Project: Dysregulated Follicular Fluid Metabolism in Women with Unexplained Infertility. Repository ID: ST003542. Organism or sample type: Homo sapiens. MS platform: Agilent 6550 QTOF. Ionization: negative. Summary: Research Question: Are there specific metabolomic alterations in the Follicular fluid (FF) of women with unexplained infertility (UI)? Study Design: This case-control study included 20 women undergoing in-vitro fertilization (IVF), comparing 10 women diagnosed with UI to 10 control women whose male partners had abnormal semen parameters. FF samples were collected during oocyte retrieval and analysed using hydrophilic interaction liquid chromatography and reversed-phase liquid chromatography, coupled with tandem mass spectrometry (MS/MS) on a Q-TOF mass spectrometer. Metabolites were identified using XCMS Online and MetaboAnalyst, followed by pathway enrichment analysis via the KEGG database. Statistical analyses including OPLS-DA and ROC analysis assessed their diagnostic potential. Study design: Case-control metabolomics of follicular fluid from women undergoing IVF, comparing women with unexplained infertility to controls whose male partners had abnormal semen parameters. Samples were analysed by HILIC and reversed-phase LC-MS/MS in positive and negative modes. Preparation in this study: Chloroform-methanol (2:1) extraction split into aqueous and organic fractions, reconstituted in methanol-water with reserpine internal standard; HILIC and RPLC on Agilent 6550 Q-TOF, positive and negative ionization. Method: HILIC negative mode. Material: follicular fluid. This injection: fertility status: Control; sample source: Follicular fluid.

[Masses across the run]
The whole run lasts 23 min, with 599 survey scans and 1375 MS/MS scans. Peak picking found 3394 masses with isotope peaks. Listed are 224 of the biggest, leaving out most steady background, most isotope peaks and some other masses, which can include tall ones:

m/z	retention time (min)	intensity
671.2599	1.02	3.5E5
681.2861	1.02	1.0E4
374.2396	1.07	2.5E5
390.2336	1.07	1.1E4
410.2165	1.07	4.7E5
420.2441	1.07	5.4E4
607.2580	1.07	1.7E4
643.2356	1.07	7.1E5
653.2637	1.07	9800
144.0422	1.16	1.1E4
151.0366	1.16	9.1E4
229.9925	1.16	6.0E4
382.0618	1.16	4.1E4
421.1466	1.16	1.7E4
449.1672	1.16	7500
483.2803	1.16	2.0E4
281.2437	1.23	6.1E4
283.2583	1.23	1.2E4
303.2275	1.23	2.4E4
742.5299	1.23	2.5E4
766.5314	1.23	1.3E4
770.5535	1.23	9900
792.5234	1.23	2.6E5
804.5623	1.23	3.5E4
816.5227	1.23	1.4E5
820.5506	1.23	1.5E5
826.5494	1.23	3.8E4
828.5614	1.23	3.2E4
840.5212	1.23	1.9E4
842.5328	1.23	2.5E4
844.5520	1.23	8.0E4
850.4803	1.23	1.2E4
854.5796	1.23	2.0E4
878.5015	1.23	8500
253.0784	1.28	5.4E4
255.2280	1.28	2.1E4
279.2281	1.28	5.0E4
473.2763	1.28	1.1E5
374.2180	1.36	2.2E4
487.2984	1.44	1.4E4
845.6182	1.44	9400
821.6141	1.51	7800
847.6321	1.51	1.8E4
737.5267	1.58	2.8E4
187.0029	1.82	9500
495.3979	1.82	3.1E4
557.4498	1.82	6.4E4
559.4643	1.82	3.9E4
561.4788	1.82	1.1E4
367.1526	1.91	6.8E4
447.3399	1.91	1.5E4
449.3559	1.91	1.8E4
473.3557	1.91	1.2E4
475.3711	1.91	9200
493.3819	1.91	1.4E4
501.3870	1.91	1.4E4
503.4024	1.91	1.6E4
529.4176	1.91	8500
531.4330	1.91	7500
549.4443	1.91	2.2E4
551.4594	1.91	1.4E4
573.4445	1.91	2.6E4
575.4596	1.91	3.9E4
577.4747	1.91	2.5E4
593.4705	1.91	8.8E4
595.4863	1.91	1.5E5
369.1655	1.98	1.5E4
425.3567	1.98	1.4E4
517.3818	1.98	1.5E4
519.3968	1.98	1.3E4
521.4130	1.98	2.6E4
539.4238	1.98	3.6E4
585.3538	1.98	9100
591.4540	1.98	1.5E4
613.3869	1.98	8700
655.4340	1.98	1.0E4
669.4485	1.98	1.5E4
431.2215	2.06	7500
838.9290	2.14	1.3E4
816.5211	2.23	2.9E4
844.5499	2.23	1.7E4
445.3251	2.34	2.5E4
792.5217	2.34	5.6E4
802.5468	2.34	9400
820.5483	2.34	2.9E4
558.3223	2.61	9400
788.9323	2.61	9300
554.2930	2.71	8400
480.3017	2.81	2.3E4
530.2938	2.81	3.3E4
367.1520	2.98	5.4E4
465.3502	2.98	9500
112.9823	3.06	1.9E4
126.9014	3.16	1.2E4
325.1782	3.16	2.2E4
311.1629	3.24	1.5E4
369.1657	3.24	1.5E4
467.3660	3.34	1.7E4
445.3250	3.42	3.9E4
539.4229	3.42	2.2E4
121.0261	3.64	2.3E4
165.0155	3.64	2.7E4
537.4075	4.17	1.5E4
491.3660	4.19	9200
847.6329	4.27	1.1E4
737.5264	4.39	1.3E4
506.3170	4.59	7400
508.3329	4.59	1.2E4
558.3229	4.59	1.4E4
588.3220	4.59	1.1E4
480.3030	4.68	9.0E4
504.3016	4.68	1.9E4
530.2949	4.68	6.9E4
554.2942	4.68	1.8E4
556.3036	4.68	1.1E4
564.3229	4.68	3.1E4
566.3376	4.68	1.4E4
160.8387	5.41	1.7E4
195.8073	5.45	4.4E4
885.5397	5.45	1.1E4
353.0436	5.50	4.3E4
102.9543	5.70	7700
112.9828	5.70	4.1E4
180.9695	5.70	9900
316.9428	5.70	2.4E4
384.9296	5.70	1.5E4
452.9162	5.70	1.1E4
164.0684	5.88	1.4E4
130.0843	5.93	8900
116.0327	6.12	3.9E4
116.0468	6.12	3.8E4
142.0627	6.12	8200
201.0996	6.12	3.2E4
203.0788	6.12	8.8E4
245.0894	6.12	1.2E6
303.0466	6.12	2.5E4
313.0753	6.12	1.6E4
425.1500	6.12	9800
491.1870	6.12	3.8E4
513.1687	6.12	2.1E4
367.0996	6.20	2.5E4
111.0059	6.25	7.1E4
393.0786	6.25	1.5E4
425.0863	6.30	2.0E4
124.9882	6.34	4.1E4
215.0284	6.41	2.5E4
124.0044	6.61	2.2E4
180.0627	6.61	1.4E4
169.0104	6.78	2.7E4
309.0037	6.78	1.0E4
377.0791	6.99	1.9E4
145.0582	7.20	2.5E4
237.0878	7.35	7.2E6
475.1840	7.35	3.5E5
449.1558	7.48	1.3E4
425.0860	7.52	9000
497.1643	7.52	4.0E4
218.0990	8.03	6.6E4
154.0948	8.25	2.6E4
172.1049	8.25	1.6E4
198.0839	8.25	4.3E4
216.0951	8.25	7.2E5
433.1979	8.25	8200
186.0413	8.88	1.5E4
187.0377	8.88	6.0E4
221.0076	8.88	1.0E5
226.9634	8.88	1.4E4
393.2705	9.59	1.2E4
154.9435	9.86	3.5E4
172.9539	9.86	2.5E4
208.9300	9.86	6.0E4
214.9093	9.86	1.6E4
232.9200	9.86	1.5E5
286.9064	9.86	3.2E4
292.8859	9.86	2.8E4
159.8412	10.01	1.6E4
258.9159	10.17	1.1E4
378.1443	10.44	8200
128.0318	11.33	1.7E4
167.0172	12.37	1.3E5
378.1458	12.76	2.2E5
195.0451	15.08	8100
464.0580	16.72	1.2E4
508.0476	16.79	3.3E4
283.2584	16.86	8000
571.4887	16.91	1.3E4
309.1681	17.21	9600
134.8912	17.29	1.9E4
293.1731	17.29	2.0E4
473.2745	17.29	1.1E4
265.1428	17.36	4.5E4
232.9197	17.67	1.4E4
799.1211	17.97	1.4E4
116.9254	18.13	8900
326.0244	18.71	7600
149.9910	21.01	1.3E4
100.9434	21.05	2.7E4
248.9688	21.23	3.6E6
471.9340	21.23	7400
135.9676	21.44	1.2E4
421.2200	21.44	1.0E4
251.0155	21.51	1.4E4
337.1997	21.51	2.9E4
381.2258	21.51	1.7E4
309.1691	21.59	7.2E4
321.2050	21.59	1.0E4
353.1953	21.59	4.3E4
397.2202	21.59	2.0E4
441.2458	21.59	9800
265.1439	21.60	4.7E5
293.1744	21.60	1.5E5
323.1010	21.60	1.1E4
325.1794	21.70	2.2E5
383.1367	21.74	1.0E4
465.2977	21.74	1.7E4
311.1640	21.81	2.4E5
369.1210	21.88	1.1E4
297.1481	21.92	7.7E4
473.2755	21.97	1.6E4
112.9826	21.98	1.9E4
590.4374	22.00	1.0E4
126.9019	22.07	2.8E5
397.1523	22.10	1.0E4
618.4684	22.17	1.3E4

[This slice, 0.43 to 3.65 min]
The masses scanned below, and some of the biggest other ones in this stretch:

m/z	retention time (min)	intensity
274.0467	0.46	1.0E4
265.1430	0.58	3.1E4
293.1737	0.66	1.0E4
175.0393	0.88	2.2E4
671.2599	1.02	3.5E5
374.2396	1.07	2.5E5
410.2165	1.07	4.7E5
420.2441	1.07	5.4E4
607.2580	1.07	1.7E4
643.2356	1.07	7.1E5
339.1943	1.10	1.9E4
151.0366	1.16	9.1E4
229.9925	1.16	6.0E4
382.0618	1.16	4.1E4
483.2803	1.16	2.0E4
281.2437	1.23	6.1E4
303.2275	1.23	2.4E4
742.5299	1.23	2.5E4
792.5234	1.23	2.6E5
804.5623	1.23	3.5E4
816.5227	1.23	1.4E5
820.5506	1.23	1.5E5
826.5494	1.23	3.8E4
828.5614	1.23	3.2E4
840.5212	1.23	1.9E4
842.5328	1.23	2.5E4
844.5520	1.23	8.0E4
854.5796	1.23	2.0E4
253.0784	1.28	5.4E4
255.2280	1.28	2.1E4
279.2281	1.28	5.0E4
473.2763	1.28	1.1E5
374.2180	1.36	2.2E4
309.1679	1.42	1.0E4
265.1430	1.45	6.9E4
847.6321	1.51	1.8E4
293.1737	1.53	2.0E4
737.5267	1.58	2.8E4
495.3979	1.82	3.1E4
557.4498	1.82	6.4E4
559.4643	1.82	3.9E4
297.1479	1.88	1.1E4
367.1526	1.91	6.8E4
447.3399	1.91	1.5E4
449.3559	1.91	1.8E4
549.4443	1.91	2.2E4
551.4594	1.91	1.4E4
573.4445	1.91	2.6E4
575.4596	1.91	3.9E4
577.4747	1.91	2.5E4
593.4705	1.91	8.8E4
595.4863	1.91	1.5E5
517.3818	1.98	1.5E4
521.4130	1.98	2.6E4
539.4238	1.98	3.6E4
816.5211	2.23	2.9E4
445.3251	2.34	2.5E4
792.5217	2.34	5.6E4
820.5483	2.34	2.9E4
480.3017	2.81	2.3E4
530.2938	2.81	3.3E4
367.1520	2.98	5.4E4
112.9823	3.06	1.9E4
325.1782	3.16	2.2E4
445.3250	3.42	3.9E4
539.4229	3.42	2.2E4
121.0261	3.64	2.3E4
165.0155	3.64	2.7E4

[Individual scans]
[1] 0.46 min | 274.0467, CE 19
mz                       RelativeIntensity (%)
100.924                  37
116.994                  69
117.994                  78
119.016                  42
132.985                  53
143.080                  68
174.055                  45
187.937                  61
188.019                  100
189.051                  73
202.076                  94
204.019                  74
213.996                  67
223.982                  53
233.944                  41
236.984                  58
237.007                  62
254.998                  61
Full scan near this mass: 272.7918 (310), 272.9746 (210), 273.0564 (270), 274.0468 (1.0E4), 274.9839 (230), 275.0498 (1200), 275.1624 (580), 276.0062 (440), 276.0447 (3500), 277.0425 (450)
No confident match or formula.

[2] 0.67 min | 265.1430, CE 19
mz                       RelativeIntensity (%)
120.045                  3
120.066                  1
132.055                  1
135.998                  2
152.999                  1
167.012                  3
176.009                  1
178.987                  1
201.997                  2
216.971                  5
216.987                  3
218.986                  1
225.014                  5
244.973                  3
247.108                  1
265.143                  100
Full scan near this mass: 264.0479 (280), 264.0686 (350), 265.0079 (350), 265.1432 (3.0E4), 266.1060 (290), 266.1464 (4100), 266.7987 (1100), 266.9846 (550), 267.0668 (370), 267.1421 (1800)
Fragments with one fitting formula: 132.055 C7H6N3-.

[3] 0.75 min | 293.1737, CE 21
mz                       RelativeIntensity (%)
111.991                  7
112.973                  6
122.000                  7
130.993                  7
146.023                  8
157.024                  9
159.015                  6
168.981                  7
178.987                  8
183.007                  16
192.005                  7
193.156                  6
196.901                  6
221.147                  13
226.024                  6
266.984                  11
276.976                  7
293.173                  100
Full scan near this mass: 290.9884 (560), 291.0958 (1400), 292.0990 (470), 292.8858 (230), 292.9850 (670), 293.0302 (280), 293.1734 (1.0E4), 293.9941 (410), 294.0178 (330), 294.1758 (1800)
Ion formula probably C17H25O4-.

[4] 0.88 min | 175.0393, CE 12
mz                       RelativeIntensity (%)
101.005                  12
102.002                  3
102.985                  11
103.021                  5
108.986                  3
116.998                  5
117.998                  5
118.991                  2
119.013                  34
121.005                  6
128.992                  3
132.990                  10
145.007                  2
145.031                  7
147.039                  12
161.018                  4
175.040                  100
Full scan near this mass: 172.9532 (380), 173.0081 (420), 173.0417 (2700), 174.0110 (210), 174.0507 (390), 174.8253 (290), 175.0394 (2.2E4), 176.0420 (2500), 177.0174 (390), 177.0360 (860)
Ion formula probably C10H7O3-. This scan alone may not settle the call.

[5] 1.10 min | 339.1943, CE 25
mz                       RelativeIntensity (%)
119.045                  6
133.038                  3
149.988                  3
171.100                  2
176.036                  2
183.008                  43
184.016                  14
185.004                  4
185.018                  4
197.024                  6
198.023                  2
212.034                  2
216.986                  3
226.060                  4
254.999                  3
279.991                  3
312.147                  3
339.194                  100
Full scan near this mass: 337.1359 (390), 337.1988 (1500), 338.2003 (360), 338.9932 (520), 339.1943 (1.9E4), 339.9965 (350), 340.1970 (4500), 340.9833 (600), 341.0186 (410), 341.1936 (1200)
Ion formula probably C22H27O3-. Confidence 0.81.

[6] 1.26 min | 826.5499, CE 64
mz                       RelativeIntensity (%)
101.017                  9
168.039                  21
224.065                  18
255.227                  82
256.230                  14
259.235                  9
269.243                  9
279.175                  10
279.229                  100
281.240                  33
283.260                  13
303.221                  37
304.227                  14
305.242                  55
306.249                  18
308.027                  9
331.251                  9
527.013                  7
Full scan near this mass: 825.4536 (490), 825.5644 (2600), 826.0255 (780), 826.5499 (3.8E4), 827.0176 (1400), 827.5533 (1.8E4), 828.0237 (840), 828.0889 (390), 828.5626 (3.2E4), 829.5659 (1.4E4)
The ion is C45H81NO10P-.

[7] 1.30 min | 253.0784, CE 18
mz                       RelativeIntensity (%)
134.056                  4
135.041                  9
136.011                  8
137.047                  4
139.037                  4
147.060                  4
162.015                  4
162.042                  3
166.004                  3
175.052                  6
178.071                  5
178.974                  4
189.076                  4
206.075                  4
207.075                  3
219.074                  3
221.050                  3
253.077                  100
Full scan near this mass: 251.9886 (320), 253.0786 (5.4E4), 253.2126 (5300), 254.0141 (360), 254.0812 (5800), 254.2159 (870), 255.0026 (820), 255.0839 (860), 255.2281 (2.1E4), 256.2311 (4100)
Neutral losses: C3H9NO2 to 162.015.

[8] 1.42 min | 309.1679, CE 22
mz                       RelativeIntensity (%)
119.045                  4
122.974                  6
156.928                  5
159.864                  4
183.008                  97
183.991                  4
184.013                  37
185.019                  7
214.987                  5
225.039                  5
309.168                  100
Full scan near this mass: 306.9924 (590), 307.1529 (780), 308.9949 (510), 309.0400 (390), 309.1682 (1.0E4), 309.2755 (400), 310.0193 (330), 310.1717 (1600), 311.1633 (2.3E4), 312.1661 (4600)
Ion formula probably C17H25O5-. Some main peaks are unassigned, so the spectrum may be mixed.

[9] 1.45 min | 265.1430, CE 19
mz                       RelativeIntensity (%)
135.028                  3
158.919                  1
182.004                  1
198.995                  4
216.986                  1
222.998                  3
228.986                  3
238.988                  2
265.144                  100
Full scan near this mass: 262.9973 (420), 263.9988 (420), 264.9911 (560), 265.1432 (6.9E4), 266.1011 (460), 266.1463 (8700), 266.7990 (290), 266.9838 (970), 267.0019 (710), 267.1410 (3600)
Ion formula probably C15H21O4-. This scan alone may not settle the call.

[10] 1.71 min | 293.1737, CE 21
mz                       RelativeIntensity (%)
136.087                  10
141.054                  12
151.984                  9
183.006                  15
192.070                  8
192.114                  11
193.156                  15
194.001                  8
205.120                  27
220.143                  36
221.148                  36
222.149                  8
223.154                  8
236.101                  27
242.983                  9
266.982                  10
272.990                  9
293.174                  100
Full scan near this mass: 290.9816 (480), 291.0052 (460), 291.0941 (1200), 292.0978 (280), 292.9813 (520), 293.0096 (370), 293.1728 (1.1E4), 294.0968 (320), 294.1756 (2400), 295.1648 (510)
Ion C17H25O4-, likely [M-H]- of C17H26O4; structure open.

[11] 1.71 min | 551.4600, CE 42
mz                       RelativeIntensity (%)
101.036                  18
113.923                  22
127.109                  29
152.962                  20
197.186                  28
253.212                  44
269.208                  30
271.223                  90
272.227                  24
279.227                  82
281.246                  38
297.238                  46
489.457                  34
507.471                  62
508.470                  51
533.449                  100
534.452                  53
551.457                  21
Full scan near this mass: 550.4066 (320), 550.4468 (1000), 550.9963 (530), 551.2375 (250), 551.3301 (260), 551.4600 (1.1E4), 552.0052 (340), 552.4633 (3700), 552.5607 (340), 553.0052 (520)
Neutral losses: H2O to 533.449, CO2 to 507.471.

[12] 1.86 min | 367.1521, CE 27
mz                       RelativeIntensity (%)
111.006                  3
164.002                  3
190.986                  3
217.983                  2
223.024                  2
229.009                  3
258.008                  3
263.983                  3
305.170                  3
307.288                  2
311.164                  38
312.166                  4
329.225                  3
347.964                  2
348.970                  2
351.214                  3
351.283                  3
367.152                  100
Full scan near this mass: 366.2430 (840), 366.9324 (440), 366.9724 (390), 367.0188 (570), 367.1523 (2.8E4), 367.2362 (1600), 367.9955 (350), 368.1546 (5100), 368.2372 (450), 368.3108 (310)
Ion formula probably C22H23O5-. Confidence 0.57.
Peak formulas, by exact mass:
  m/z 367.152 C22H23O5- precursor
  m/z 311.164 C20H23O3- (loss of C2O2)

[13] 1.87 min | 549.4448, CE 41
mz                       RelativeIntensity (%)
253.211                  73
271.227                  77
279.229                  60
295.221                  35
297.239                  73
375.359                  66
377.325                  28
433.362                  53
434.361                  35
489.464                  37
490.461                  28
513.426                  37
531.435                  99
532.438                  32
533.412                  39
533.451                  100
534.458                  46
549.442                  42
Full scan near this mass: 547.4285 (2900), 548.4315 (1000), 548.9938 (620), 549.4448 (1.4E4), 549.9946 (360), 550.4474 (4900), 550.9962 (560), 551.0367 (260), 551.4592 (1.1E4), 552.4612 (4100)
Neutral losses: H2O to 531.435. Ranked ion formulas (unconfirmed): C29H61N2O7-, score 0.84. The first would be C29H62N2O7 as [M-H]-. Assuming C29H61N2O7-: assigned product ions: 533.412 C28H57N2O7-, 531.435 C29H59N2O6-, 513.426 C29H57N2O5-, 434.361 C27H48NO3-, 433.362 C23H49N2O5-, 377.325 C21H45O5-, 375.359 C26H47O-, 295.221 C13H31N2O5-, 279.229 C18H31O2-, 271.227 C16H31O3-.

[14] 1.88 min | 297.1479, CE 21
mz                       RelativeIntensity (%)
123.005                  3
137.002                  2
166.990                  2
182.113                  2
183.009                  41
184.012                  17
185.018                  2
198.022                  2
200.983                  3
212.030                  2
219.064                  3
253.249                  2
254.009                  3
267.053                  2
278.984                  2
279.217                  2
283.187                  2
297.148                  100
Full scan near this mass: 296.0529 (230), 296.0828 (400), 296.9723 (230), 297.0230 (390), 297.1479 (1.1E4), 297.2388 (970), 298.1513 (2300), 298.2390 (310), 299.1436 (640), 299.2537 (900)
Ion formula probably C19H21O3-.

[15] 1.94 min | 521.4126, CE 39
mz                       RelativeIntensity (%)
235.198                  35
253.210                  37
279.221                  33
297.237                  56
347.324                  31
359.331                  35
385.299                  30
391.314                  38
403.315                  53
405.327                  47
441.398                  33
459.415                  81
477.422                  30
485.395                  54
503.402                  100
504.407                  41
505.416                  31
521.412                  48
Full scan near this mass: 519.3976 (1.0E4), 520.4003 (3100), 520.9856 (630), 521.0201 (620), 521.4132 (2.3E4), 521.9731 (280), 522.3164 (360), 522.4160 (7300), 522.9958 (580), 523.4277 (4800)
Neutral losses: H2O to 503.402, CO2 to 477.422.

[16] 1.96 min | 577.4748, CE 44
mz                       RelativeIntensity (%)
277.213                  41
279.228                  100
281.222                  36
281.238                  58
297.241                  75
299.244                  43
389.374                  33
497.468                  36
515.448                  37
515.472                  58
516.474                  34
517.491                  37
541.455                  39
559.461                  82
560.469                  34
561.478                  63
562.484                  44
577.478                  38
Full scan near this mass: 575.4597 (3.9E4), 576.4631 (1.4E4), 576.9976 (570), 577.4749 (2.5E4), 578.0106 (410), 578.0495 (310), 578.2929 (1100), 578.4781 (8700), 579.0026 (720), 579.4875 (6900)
Neutral losses: 2 H2O to 541.455.

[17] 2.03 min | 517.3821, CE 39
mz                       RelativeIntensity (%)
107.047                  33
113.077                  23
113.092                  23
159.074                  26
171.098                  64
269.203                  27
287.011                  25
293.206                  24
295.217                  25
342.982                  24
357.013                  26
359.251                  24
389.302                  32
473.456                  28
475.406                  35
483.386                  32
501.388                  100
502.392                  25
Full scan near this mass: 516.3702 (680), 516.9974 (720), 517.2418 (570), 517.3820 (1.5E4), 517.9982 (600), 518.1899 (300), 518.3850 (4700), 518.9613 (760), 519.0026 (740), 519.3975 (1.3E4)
The ion is C30H54NaO5-. This ion alone may not settle the call. Some main peaks are unassigned, so the spectrum may be mixed.

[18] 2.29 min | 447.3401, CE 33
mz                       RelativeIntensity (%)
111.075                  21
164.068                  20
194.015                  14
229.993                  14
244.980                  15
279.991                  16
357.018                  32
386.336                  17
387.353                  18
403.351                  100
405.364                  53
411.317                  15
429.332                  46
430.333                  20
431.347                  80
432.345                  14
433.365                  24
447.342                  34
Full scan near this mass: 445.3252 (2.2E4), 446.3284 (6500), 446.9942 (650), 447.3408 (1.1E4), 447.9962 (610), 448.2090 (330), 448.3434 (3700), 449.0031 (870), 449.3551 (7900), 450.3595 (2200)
Neutral losses: 2 H2O to 411.317, CO2 to 403.351.

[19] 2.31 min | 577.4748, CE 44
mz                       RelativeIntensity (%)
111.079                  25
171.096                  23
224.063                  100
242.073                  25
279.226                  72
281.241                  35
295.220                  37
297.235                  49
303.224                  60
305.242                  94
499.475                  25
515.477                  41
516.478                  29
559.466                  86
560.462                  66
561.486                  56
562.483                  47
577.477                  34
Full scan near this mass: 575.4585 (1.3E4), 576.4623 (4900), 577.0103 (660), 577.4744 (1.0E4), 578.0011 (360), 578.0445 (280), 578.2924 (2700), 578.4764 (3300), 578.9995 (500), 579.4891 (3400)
No confident match or formula.

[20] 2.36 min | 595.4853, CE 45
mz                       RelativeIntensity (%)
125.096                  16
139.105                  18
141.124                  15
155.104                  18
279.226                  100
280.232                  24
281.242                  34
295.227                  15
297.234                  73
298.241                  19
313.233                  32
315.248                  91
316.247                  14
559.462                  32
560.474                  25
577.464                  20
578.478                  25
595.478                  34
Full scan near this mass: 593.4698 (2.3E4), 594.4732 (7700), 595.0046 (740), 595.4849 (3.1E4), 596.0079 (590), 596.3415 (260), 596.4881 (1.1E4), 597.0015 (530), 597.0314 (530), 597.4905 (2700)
Neutral losses: 2 H2O to 559.462. Fragments with one fitting formula: 125.096 C8H13O-.

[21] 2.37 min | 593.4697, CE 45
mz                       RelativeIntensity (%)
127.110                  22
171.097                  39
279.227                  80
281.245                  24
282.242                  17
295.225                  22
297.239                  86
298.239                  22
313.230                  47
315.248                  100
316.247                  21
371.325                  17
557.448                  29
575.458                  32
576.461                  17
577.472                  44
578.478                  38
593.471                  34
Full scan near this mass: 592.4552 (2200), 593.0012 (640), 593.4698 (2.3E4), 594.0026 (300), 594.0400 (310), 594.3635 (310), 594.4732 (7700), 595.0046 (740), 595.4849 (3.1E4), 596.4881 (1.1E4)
Neutral losses: H2O to 575.458, 2 H2O to 557.448.

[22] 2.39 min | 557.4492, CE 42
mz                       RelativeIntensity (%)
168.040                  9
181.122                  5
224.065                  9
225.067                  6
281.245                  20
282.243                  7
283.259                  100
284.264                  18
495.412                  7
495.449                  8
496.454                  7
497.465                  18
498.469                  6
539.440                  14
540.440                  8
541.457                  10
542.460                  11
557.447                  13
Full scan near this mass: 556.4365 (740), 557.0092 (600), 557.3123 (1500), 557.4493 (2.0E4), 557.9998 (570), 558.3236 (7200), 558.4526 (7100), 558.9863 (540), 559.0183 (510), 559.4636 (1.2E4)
Neutral losses: H2O to 539.440. Fragments with one fitting formula: 168.040 C6H6N3O3-.

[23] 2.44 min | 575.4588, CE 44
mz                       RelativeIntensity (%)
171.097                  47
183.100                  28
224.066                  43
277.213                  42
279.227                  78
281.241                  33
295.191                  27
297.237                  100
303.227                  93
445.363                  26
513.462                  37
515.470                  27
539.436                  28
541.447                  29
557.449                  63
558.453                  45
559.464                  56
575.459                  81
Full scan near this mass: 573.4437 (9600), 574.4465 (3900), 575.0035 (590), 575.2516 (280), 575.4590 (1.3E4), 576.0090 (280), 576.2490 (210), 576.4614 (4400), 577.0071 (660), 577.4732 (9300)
Neutral losses: H2O to 557.449, 2 H2O to 539.436.

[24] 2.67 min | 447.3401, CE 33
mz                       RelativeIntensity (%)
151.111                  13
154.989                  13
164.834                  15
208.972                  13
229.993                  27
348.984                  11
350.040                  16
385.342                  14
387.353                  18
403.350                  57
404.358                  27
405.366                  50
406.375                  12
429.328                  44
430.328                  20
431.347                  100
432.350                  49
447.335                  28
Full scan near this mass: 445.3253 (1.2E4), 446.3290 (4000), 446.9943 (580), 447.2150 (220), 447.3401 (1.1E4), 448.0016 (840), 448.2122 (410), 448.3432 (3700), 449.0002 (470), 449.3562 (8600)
Neutral losses: H2O to 429.328, CO2 to 403.350.

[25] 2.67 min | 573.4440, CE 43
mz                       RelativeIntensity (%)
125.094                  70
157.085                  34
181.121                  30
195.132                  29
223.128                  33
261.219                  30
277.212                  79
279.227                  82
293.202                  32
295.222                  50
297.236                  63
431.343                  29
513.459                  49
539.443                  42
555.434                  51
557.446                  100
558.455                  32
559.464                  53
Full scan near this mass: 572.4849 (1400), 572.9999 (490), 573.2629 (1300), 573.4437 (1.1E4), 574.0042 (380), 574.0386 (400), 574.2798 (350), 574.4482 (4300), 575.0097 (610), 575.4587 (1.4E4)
Neutral losses: H2O to 555.434.

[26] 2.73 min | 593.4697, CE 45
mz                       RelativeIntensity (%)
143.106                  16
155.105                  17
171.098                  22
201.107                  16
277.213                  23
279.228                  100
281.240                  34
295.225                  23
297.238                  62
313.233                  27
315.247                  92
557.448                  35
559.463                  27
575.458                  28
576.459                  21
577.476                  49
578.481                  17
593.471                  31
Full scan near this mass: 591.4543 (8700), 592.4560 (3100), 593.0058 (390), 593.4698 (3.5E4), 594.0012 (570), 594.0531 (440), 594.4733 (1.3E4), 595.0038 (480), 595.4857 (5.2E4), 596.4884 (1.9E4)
Neutral losses: H2O to 575.458, 2 H2O to 557.448.

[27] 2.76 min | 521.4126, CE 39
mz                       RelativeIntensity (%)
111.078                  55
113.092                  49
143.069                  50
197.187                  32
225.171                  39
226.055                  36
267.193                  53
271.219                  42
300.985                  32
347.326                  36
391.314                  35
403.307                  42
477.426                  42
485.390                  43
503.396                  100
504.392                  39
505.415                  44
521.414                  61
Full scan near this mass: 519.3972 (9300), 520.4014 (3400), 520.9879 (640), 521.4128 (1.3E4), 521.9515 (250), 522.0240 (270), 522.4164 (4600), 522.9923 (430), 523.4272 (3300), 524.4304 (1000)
Neutral losses: 2 H2O to 485.390.

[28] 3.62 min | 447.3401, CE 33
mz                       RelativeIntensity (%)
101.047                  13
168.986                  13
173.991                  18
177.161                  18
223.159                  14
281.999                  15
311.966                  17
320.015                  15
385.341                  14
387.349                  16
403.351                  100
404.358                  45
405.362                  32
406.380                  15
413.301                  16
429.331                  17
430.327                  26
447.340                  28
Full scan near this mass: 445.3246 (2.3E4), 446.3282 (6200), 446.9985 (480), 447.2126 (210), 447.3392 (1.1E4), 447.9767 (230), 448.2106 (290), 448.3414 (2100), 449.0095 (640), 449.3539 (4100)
Neutral losses: H2O to 429.331, CO2 to 403.351.

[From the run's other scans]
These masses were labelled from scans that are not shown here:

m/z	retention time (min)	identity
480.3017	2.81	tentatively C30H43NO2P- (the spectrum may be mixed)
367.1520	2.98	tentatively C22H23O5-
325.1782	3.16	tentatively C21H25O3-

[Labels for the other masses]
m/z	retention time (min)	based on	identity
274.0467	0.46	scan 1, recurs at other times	unlabelled (perhaps background, or a peak's tail)
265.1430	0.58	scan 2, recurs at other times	unlabelled (perhaps background, or a peak's tail)
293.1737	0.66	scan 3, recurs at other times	tentatively C17H25O4- (perhaps background, or a peak's tail)
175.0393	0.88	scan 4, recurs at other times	tentatively C10H7O3- (perhaps background, or a peak's tail)
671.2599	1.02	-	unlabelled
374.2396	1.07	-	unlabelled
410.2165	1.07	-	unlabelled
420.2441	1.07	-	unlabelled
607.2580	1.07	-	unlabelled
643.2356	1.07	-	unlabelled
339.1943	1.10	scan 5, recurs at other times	tentatively C22H27O3- (perhaps background, or a peak's tail)
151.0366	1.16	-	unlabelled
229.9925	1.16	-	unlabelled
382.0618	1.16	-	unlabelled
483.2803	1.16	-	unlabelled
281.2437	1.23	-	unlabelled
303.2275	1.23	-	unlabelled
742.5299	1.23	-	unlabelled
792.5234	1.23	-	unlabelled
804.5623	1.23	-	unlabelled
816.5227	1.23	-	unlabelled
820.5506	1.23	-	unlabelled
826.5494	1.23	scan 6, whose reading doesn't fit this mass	unlabelled
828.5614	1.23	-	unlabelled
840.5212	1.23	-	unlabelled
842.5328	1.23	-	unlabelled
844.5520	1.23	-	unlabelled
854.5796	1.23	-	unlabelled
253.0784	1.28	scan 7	unlabelled
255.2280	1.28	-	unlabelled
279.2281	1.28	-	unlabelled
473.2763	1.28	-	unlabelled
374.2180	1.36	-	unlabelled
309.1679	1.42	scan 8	tentatively C17H25O5- (the spectrum may be mixed)
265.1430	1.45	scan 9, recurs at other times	tentatively C15H21O4- (perhaps background, or a peak's tail)
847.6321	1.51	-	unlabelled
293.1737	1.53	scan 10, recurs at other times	probably C17H26O4 [M-H]- (perhaps background, or a peak's tail)
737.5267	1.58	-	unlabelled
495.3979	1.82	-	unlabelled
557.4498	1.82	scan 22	unlabelled
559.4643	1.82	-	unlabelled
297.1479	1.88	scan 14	tentatively C19H21O3-
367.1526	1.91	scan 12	tentatively C22H23O5-
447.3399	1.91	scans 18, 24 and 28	unlabelled
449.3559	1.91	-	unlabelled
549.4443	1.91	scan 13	unlabelled
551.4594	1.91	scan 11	unlabelled
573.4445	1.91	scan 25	unlabelled
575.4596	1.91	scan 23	unlabelled
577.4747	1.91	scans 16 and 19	unlabelled
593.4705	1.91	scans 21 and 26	unlabelled
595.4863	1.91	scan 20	unlabelled
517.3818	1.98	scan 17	probably C30H54NaO5- (the spectrum may be mixed)
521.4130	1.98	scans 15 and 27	unlabelled
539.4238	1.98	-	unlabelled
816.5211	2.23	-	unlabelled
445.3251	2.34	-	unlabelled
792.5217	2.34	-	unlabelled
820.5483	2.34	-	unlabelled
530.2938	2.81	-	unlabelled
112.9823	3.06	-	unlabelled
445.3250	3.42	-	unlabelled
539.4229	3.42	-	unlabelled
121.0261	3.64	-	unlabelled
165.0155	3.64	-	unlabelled